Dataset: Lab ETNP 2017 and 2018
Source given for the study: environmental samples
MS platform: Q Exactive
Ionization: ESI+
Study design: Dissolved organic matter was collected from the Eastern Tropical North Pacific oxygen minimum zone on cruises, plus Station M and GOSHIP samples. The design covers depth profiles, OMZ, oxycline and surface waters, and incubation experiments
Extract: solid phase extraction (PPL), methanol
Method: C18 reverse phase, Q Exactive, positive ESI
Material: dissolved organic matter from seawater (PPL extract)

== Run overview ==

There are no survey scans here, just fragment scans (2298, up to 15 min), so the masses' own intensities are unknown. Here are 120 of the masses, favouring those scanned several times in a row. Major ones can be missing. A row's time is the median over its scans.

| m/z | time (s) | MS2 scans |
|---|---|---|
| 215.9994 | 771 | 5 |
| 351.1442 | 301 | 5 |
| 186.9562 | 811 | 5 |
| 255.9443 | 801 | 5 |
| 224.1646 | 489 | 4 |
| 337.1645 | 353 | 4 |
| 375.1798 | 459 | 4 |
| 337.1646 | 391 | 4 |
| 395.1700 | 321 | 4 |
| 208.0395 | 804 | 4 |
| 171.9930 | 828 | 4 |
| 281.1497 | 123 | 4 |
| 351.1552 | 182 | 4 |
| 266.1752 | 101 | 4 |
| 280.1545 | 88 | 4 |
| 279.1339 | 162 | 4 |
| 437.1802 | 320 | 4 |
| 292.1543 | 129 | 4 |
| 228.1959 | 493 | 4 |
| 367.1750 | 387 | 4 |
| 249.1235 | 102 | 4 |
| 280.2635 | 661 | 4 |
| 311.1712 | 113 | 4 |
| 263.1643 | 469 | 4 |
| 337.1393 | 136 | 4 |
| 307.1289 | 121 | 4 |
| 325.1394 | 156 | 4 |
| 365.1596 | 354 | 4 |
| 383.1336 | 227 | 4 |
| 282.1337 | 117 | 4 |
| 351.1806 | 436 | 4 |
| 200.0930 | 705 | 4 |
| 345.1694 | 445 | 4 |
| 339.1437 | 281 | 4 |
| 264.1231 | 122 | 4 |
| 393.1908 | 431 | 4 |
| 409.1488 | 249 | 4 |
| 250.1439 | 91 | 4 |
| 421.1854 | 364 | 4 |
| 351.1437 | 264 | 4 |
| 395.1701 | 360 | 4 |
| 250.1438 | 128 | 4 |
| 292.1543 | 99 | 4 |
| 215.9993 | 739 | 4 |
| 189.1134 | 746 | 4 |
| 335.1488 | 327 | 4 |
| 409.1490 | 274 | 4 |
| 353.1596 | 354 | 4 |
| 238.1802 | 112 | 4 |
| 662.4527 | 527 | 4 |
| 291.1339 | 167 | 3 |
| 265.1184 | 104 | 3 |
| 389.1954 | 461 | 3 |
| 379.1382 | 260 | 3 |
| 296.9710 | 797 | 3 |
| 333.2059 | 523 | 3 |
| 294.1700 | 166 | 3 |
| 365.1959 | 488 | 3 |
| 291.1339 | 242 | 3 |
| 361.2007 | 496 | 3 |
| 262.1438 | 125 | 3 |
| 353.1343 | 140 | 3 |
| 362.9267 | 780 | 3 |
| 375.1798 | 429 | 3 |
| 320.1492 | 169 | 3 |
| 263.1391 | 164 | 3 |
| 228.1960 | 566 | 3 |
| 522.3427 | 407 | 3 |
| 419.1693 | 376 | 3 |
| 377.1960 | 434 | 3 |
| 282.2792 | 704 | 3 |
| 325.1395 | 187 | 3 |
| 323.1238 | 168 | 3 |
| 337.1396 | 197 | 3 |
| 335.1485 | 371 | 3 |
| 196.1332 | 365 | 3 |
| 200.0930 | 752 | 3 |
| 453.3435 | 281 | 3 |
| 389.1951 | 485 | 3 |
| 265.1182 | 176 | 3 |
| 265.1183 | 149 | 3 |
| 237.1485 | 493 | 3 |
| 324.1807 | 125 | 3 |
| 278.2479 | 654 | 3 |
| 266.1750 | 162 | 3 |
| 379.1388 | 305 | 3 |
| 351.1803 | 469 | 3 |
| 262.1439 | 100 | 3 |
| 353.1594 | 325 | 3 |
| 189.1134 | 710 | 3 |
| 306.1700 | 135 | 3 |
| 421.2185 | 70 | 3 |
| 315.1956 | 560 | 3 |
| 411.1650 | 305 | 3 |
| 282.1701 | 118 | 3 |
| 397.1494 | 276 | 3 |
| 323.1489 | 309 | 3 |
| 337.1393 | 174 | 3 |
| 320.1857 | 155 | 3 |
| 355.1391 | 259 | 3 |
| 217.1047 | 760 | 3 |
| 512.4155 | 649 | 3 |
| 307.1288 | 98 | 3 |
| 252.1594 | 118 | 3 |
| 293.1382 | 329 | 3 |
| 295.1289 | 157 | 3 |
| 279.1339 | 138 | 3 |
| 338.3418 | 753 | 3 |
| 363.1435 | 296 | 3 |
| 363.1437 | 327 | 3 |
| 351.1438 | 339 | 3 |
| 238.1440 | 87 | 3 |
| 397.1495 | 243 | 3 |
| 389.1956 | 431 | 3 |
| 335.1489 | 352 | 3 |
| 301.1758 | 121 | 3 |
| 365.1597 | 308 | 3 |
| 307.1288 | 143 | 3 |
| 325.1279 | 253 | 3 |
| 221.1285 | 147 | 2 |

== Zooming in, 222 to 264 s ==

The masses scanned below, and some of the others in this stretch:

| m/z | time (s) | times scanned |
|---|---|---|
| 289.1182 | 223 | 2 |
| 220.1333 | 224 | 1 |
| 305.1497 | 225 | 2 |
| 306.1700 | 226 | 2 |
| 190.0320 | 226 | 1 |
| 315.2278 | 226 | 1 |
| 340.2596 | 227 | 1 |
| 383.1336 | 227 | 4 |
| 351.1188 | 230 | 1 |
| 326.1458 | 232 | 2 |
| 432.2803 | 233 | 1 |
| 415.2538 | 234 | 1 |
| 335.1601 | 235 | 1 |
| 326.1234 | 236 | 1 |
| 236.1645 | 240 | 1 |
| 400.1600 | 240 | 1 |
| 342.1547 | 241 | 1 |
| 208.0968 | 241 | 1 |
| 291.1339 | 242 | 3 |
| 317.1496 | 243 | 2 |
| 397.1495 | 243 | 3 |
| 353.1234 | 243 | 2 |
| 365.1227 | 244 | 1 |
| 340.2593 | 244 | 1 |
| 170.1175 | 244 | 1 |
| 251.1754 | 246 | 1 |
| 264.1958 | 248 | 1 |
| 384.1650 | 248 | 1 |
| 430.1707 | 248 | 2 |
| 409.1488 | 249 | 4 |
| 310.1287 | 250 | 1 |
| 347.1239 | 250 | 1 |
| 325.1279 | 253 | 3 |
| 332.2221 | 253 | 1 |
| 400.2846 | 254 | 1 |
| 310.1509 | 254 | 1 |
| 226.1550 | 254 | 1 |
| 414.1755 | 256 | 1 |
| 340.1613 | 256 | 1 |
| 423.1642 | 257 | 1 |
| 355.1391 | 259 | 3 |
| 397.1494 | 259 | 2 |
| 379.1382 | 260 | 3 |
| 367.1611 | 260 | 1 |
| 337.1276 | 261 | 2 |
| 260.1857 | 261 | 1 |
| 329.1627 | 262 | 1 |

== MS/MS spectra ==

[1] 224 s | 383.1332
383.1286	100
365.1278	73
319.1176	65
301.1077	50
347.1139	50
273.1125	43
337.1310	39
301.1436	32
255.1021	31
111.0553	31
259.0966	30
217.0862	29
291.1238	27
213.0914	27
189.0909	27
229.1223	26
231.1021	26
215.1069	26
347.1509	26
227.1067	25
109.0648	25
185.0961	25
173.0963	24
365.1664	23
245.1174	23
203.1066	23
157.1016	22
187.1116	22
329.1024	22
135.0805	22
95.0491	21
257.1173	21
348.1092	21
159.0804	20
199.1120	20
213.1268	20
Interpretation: Precursor loses 3 H2O to 329.1024, CH2O2 + H2O to 319.1176. Low-mass fragments fit 157.1016 C12H13+, 135.0805 C9H11O+, 111.0553 C5H7N2O+, 109.0648 C7H9O+, 95.0491 C6H7O+.

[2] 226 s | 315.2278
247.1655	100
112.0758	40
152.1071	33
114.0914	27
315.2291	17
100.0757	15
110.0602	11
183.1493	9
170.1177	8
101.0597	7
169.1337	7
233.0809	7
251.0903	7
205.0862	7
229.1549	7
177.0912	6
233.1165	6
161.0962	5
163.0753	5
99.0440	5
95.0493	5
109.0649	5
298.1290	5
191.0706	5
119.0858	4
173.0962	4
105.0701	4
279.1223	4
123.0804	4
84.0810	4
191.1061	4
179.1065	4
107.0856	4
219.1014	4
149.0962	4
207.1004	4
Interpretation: Precursor loses C5H8 to 247.1655. Low-mass fragments fit 170.1177 C9H16NO2+, 169.1337 C9H17N2O+, 152.1071 C9H14NO+, 114.0914 C6H12NO+, 112.0758 C6H10NO+, 110.0602 C6H8NO+, 101.0597 C5H9O2+, 100.0757 C5H10NO+, 99.0440 C5H7O2+, 95.0493 C6H7O+. Formula candidates: C16H31N2O4+ 0.49.

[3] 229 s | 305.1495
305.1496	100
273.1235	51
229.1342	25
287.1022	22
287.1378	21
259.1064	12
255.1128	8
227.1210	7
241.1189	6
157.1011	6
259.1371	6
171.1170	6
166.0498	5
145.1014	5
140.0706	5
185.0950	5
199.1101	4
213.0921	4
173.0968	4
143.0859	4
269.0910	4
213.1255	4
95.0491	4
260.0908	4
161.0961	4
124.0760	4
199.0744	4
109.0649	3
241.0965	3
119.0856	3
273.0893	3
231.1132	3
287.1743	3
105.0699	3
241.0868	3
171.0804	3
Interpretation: Ion C16H21N2O4+, likely [M+H]+ of C16H20N2O4; structure open.
Peak assignments: 95.0491 C6H7O+ | 105.0699 C8H9+ | 109.0649 C7H9O+ | 119.0856 C9H11+ | 124.0760 C7H10NO+ | 140.0706 C7H10NO2+ | 143.0859 C11H11+ | 145.1014 C11H13+ | 157.1011 C12H13+ | 161.0961 C11H13O+ | 166.0498 C8H8NO3+ | 171.0804 C12H11O+ | 171.1170 C13H15+ | 173.0968 C12H13O+ | 213.0921 C14H13O2+ (loss of C2H8N2O2) | 229.1342 C14H17N2O+ (loss of C2H4O3) | 231.1132 C13H15N2O2+ (loss of C3H6O2) | 241.0868 C15H13O3+ | 241.0965 C14H13N2O2+ | 241.1189 C11H17N2O4+ (loss of C5H4) | 255.1128 C15H15N2O2+ | 273.1235 C15H17N2O3+ (loss of CH4O) | 305.1496 precursor

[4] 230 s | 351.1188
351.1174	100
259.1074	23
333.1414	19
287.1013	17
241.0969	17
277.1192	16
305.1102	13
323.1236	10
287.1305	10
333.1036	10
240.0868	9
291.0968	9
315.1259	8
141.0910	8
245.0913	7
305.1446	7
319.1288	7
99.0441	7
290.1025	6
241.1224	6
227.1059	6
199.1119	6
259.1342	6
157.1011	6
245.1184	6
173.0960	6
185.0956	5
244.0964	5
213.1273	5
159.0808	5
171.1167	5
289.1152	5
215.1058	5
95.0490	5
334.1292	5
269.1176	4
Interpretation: [M+H]+ of C16H18N2O7; best candidate, uncertain: O=C(O)CCC(NC(Cc1c[nH]c2ccc(O)cc12)C(=O)O)C(=O)O.
Peak assignments: 95.0490 C6H7O+ | 99.0441 C5H7O2+ | 141.0910 C8H13O2+ | 157.1011 C12H13+ | 159.0808 C11H11O+ | 171.1167 C13H15+ | 173.0960 C12H13O+ | 185.0956 C13H13O+ | 199.1119 C14H15O+ | 213.1273 C15H17O+ | 215.1058 C14H15O2+ | 227.1059 C15H15O2+ | 240.0868 C11H14NO5+ | 241.0969 C14H13N2O2+ | 244.0964 C14H14NO3+ | 245.0913 C13H13N2O3+ | 245.1184 C15H17O3+ | 259.1074 C14H15N2O3+ (loss of C2H4O4) | 277.1192 C14H17N2O4+ (loss of C2H2O3) | 290.1025 C15H16NO5+ (loss of CH3NO2) | 323.1236 C15H19N2O6+ (loss of CO) | 351.1174 precursor
Chance of each structure for C16H18N2O7 [M+H]+: O=C(O)CCC(NC(Cc1c[nH]c2ccc(O)cc12)C(=O)O)C(=O)O, p=0.57 | other, p=0.43

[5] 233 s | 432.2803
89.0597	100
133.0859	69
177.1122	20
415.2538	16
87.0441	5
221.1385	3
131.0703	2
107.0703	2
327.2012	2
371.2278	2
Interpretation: Likely Nonaethylene glycol, OCCOCCOCCOCCOCCOCCOCCOCCOCCO (C18H38O10, [M+NH4]+). Class: Organooxygen compounds.
Peak assignments: 87.0441 C4H7O2+ | 89.0597 C4H9O2+ (piece *CCOCCO) | 133.0859 C6H13O3+ (piece *CCOCCOCCO) | 177.1122 C8H17O4+ (piece *CCOCCOCCOCCO) | 415.2538 C18H39O10+ (loss of NH3)
Chance of each structure for C18H38O10 [M+NH4]+: Nonaethylene glycol, OCCOCCOCCOCCOCCOCCOCCOCCOCCO, p=0.88 | other, p=0.12

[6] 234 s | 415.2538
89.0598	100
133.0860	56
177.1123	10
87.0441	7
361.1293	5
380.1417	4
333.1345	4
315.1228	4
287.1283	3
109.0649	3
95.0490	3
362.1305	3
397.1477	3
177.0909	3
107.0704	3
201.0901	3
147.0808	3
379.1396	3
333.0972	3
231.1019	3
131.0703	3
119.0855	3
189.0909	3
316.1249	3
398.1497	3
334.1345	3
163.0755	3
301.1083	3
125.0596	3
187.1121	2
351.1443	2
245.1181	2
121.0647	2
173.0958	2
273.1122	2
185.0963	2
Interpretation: Appears at about the same time as scan 5, and together they fit one molecule, C18H38O10, as [M+NH4]+ there and [M+H]+ here. Likely Nonaethylene glycol, OCCOCCOCCOCCOCCOCCOCCOCCOCCO (C18H38O10, [M+H]+).
Peak assignments: 87.0441 C4H7O2+ | 89.0598 C4H9O2+ (piece *CCOCCO) | 133.0860 C6H13O3+ (piece *CCOCCOCCO) | 177.1123 C8H17O4+ (piece *CCOCCOCCOCCO)
Chance of each structure for C18H38O10 [M+H]+: Nonaethylene glycol, OCCOCCOCCOCCOCCOCCOCCOCCOCCO, p=0.88 | other, p=0.12

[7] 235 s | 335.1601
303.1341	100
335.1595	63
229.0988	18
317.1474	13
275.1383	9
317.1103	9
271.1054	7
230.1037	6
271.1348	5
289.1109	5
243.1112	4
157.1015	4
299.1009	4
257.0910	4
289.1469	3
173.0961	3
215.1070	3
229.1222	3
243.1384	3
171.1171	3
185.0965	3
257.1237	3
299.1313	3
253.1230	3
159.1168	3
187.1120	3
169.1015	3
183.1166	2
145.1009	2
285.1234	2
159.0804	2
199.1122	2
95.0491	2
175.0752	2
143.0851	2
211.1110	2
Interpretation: Best ion formula, uncertain: C17H23N2O5+.
Peak assignments: 157.1015 C12H13+ | 275.1383 C15H19N2O3+ (loss of C2H4O2) | 303.1341 C16H19N2O4+ (loss of CH4O) | 335.1595 precursor

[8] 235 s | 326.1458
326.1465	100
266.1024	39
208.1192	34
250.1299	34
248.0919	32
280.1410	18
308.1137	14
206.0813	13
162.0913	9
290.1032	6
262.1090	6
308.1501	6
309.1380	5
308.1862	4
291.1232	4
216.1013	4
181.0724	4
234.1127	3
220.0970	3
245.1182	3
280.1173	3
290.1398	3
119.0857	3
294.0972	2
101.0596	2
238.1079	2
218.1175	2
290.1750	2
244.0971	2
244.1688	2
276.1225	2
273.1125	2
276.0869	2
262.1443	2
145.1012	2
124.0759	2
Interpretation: Precursor loses CH2O2 to 280.1410. Low-mass fragments fit 119.0857 C9H11+, 101.0596 C5H9O2+.

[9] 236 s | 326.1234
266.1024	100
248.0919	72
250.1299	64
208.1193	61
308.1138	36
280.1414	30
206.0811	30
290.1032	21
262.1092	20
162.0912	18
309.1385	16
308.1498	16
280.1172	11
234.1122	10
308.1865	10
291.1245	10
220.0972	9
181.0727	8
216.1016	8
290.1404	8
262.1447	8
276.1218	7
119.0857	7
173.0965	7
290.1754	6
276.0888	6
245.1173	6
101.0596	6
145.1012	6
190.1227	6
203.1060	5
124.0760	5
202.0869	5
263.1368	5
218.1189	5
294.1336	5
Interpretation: [M+H]+ of C15H19NO7; a weak lead is O=C(O)CCCC(NC(Cc1ccc(O)cc1)C(=O)O)C(=O)O or something close to it.
Peak assignments: 101.0596 C5H9O2+ | 119.0857 C9H11+ | 124.0760 C7H10NO+ | 145.1012 C11H13+ | 162.0912 C10H12NO+ | 173.0965 C12H13O+ | 190.1227 C12H16NO+ | 202.0869 C12H12NO2+ | 203.1060 C13H15O2+ | 206.0811 C11H12NO3+ | 216.1016 C13H14NO2+ | 220.0972 C12H14NO3+ | 234.1122 C13H16NO3+ (loss of C2H4O4) | 248.0919 C13H14NO4+ (loss of C2H6O3) | 266.1024 C13H16NO5+ (loss of C2H4O2) | 280.1172 C14H18NO5+ (loss of CH2O2) | 290.1032 C15H16NO5+ (loss of 2 H2O) | 308.1138 C15H18NO6+ (loss of H2O)
Chance of each structure for C15H19NO7 [M+H]+: O=C(O)CCCC(NC(Cc1ccc(O)cc1)C(=O)O)C(=O)O, p=0.28 | CC(=O)OC(C)C(NC(Cc1ccc(O)cc1)C(=O)O)C(=O)O, p=0.18 | other, p=0.54

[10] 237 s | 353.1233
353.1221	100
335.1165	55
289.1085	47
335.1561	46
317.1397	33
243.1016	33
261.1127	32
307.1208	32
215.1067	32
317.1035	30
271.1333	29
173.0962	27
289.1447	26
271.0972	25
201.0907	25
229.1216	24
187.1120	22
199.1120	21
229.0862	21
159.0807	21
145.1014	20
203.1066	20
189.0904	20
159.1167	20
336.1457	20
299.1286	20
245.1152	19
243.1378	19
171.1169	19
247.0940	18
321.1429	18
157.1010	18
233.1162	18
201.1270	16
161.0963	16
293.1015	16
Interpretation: Ion C17H21O8+, likely [M+H]+ of C17H20O8; structure open.
Peak assignments: 145.1014 C11H13+ | 157.1010 C12H13+ | 159.0807 C11H11O+ | 159.1167 C12H15+ | 161.0963 C11H13O+ | 171.1169 C13H15+ | 173.0962 C12H13O+ | 187.1120 C13H15O+ | 189.0904 C12H13O2+ | 199.1120 C14H15O+ | 201.0907 C13H13O2+ | 201.1270 C14H17O+ | 203.1066 C13H15O2+ | 215.1067 C14H15O2+ | 229.0862 C14H13O3+ | 229.1216 C15H17O2+ | 243.1016 C15H15O3+ | 261.1127 C15H17O4+ (loss of C2H4O4) | 271.0972 C16H15O4+ | 293.1015 C15H17O6+ (loss of C2H4O2) | 353.1221 precursor

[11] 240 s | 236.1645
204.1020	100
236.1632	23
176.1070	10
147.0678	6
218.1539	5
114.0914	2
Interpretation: Best ion formula, uncertain: C14H22NO2+. Some main peaks are unassigned, so the spectrum may be mixed.

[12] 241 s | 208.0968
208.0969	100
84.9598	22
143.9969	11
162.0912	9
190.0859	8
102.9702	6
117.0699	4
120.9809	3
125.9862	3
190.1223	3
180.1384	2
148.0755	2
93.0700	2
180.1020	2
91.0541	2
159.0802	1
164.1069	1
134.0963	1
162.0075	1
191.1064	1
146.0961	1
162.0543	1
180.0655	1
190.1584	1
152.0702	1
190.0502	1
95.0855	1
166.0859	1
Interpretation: The ion is C11H14NO3+. Another ion of the same compound would help confirm this.

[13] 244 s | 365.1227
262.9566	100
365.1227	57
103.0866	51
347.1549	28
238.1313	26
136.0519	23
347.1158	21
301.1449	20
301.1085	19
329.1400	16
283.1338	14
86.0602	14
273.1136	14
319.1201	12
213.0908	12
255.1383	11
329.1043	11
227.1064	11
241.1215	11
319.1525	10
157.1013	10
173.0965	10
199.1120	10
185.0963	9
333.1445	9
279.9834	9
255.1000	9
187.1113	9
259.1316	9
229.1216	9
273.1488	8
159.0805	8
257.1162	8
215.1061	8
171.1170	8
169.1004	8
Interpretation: Best ion formula, uncertain: C18H21O8+. This scan alone may not settle the call.

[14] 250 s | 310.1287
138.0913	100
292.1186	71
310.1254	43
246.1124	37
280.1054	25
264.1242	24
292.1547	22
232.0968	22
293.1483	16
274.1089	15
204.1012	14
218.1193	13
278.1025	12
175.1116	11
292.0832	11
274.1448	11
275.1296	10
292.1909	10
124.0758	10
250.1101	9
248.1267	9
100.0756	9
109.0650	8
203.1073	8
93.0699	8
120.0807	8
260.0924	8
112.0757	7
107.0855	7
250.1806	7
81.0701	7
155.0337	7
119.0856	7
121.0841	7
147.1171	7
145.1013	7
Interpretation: Ion C15H20NO6+, likely [M+H]+ of C15H19NO6; structure open.
Peak assignments: 81.0701 C6H9+ | 93.0699 C7H9+ | 100.0756 C5H10NO+ | 107.0855 C8H11+ | 109.0650 C7H9O+ | 112.0757 C6H10NO+ | 119.0856 C9H11+ | 120.0807 C8H10N+ | 124.0758 C7H10NO+ | 138.0913 C8H12NO+ | 145.1013 C11H13+ | 147.1171 C11H15+ | 155.0337 C7H7O4+ | 175.1116 C12H15O+ | 203.1073 C13H15O2+ | 204.1012 C12H14NO2+ | 232.0968 C13H14NO3+ (loss of C2H6O3) | 246.1124 C14H16NO3+ (loss of CH2O2 + H2O) | 260.0924 C14H14NO4+ | 264.1242 C14H18NO4+ (loss of CH2O2) | 278.1025 C14H16NO5+ (loss of CH4O) | 292.1186 C15H18NO5+ (loss of H2O) | 310.1254 precursor

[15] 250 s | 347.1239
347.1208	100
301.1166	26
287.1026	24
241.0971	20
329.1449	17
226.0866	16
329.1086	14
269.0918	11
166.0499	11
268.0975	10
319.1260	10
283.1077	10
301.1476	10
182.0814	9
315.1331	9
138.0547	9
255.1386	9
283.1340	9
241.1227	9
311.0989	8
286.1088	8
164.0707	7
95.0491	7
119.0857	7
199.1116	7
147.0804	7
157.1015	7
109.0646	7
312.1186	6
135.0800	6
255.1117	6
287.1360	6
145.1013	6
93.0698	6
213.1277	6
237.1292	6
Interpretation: Precursor loses C2H4O2 to 287.1026, CH2O2 + H2O to 283.1077. Low-mass fragments fit 157.1015 C12H13+, 145.1013 C11H13+, 138.0547 C7H8NO2+, 119.0857 C9H11+, 109.0646 C7H9O+, 95.0491 C6H7O+, 93.0698 C7H9+.

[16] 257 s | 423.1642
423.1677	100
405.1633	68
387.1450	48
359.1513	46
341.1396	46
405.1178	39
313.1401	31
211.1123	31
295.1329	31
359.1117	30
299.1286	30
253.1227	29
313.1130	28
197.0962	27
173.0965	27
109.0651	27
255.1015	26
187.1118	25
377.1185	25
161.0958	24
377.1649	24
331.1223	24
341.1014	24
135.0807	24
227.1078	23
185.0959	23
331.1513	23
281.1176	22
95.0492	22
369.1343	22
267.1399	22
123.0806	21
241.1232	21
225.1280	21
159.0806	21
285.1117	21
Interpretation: Ion C21H27O9+, likely [M+H]+ of C21H26O9; structure open.
Peak assignments: 95.0492 C6H7O+ | 109.0651 C7H9O+ | 123.0806 C8H11O+ | 135.0807 C9H11O+ | 159.0806 C11H11O+ | 161.0958 C11H13O+ | 173.0965 C12H13O+ | 185.0959 C13H13O+ | 187.1118 C13H15O+ | 197.0962 C14H13O+ | 211.1123 C15H15O+ | 225.1280 C16H17O+ | 227.1078 C15H15O2+ | 241.1232 C16H17O2+ | 253.1227 C17H17O2+ | 255.1015 C16H15O3+ | 281.1176 C18H17O3+ | 285.1117 C17H17O4+ | 295.1329 C19H19O3+ | 299.1286 C18H19O4+ | 341.1014 C19H17O6+ | 341.1396 C20H21O5+ | 359.1117 C19H19O7+ | 369.1343 C21H21O6+ (loss of 3 H2O) | 387.1450 C21H23O7+ (loss of 2 H2O) | 423.1677 precursor

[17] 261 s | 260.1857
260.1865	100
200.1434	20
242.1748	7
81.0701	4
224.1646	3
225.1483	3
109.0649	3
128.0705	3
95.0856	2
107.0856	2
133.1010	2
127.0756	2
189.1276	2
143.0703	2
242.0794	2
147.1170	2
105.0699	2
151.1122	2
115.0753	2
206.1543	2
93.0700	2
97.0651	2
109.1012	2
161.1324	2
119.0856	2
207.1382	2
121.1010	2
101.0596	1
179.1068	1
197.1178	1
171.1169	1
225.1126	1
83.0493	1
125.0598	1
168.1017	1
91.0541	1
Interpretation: Best ion formula, uncertain: C13H26NO4+.
Peak assignments: 81.0701 C6H9+ | 83.0493 C5H7O+ | 91.0541 C7H7+ | 93.0700 C7H9+ | 95.0856 C7H11+ | 97.0651 C6H9O+ | 101.0596 C5H9O2+ | 105.0699 C8H9+ | 107.0856 C8H11+ | 109.0649 C7H9O+ | 109.1012 C8H13+ | 115.0753 C6H11O2+ | 119.0856 C9H11+ | 121.1010 C9H13+ | 125.0598 C7H9O2+ | 127.0756 C7H11O2+ | 128.0705 C6H10NO2+ | 133.1010 C10H13+ | 143.0703 C7H11O3+ | 147.1170 C11H15+ | 151.1122 C10H15O+ | 161.1324 C12H17+ | 171.1169 C13H15+ | 179.1068 C11H15O2+ | 189.1276 C13H17O+ | 197.1178 C11H17O3+ | 206.1543 C13H20NO+ (loss of 3 H2O) | 207.1382 C13H19O2+ (loss of 2 H2O + NH3) | 224.1646 C13H22NO2+ (loss of 2 H2O) | 225.1483 C13H21O3+ (loss of H2O + NH3) | 242.1748 C13H24NO3+ (loss of H2O) | 260.1865 precursor

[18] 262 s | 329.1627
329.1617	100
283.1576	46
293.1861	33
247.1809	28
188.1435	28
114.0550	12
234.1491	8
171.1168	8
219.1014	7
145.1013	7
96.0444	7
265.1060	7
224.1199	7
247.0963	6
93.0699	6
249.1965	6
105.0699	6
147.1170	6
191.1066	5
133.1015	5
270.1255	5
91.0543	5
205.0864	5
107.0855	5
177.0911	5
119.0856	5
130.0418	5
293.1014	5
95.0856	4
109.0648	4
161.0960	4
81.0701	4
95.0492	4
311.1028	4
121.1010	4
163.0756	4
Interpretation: Precursor loses HCl to 293.1861, CH2O2 to 283.1576, HPO3 to 249.1965, C2H8NO4P to 188.1435. Low-mass fragments fit 171.1168 C13H15+, 147.1170 C11H15+, 145.1013 C11H13+, 133.1015 C10H13+, 121.1010 C9H13+, 119.0856 C9H11+, 114.0550 C5H8NO2+, 109.0648 C7H9O+, 107.0855 C8H11+, 105.0699 C8H9+, 96.0444 C5H6NO+, 95.0856 C7H11+, 95.0492 C6H7O+, 93.0699 C7H9+, 91.0543 C7H7+, 81.0701 C6H9+. Formula candidates: C16H26ClN2O3+ 0.28.

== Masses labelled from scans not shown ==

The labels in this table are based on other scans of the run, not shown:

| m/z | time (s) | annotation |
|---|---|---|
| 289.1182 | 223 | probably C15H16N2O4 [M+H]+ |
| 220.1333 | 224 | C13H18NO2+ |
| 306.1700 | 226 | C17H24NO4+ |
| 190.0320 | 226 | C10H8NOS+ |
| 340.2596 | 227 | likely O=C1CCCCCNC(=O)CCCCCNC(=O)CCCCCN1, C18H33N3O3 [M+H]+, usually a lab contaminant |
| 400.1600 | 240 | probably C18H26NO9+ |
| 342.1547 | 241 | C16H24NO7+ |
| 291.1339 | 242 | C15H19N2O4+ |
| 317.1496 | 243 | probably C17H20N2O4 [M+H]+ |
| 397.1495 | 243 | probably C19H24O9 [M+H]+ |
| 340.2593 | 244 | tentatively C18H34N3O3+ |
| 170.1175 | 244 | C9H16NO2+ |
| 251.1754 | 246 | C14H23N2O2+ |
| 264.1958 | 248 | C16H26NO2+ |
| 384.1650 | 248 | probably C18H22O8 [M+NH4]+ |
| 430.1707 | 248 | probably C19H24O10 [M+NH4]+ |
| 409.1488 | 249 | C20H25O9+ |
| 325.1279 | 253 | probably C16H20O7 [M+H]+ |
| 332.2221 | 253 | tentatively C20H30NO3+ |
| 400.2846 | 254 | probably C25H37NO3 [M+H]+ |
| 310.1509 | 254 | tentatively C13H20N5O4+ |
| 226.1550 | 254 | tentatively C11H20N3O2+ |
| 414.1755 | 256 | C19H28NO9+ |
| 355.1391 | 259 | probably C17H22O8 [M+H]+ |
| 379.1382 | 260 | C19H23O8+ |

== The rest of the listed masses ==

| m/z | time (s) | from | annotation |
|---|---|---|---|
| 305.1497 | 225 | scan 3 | probably C16H20N2O4 [M+H]+ |
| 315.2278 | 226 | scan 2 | not assigned |
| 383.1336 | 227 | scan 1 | not assigned |
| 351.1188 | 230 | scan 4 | tentatively O=C(O)CCC(NC(Cc1c[nH]c2ccc(O)cc12)C(=O)O)C(=O)O, C16H18N2O7 [M+H]+ |
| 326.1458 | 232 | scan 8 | not assigned |
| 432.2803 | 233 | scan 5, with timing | probably [M+NH4]+ of the molecule that gives 415.2538 (likely Nonaethylene glycol), usually a lab contaminant |
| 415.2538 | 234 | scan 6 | likely Nonaethylene glycol, C18H38O10 [M+H]+, usually a lab contaminant |
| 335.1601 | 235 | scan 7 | tentatively C17H23N2O5+ |
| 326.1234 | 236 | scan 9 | tentatively O=C(O)CCCC(NC(Cc1ccc(O)cc1)C(=O)O)C(=O)O or an isomer, C15H19NO7 [M+H]+ |
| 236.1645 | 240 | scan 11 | tentatively C14H22NO2+ (the spectrum may be mixed) |
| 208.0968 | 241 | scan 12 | probably C11H14NO3+ |
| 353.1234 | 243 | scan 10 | probably C17H20O8 [M+H]+ |
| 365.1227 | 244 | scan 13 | tentatively C18H21O8+ |
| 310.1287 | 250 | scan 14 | probably C15H19NO6 [M+H]+ |
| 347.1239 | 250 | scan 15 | not assigned |
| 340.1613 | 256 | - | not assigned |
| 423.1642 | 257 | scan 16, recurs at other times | probably C21H26O9 [M+H]+ (perhaps background, or a peak's tail) |
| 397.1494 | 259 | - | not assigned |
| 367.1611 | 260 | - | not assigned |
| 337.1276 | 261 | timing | probably [M+H-H2O]+ of the molecule that gives 355.1391 (C17H22O8) |
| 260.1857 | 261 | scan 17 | tentatively C13H26NO4+ |
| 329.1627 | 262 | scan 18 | not assigned |

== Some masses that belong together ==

- At 234 s, 2 masses probably come from one molecule, likely Nonaethylene glycol (C18H38O10), usually a lab contaminant: 415.2538 [M+H]+ and 432.2803 [M+NH4]+.
- At 259 s, 2 masses probably come from one molecule, C17H22O8: 355.1391 [M+H]+ and 337.1276 [M+H-H2O]+.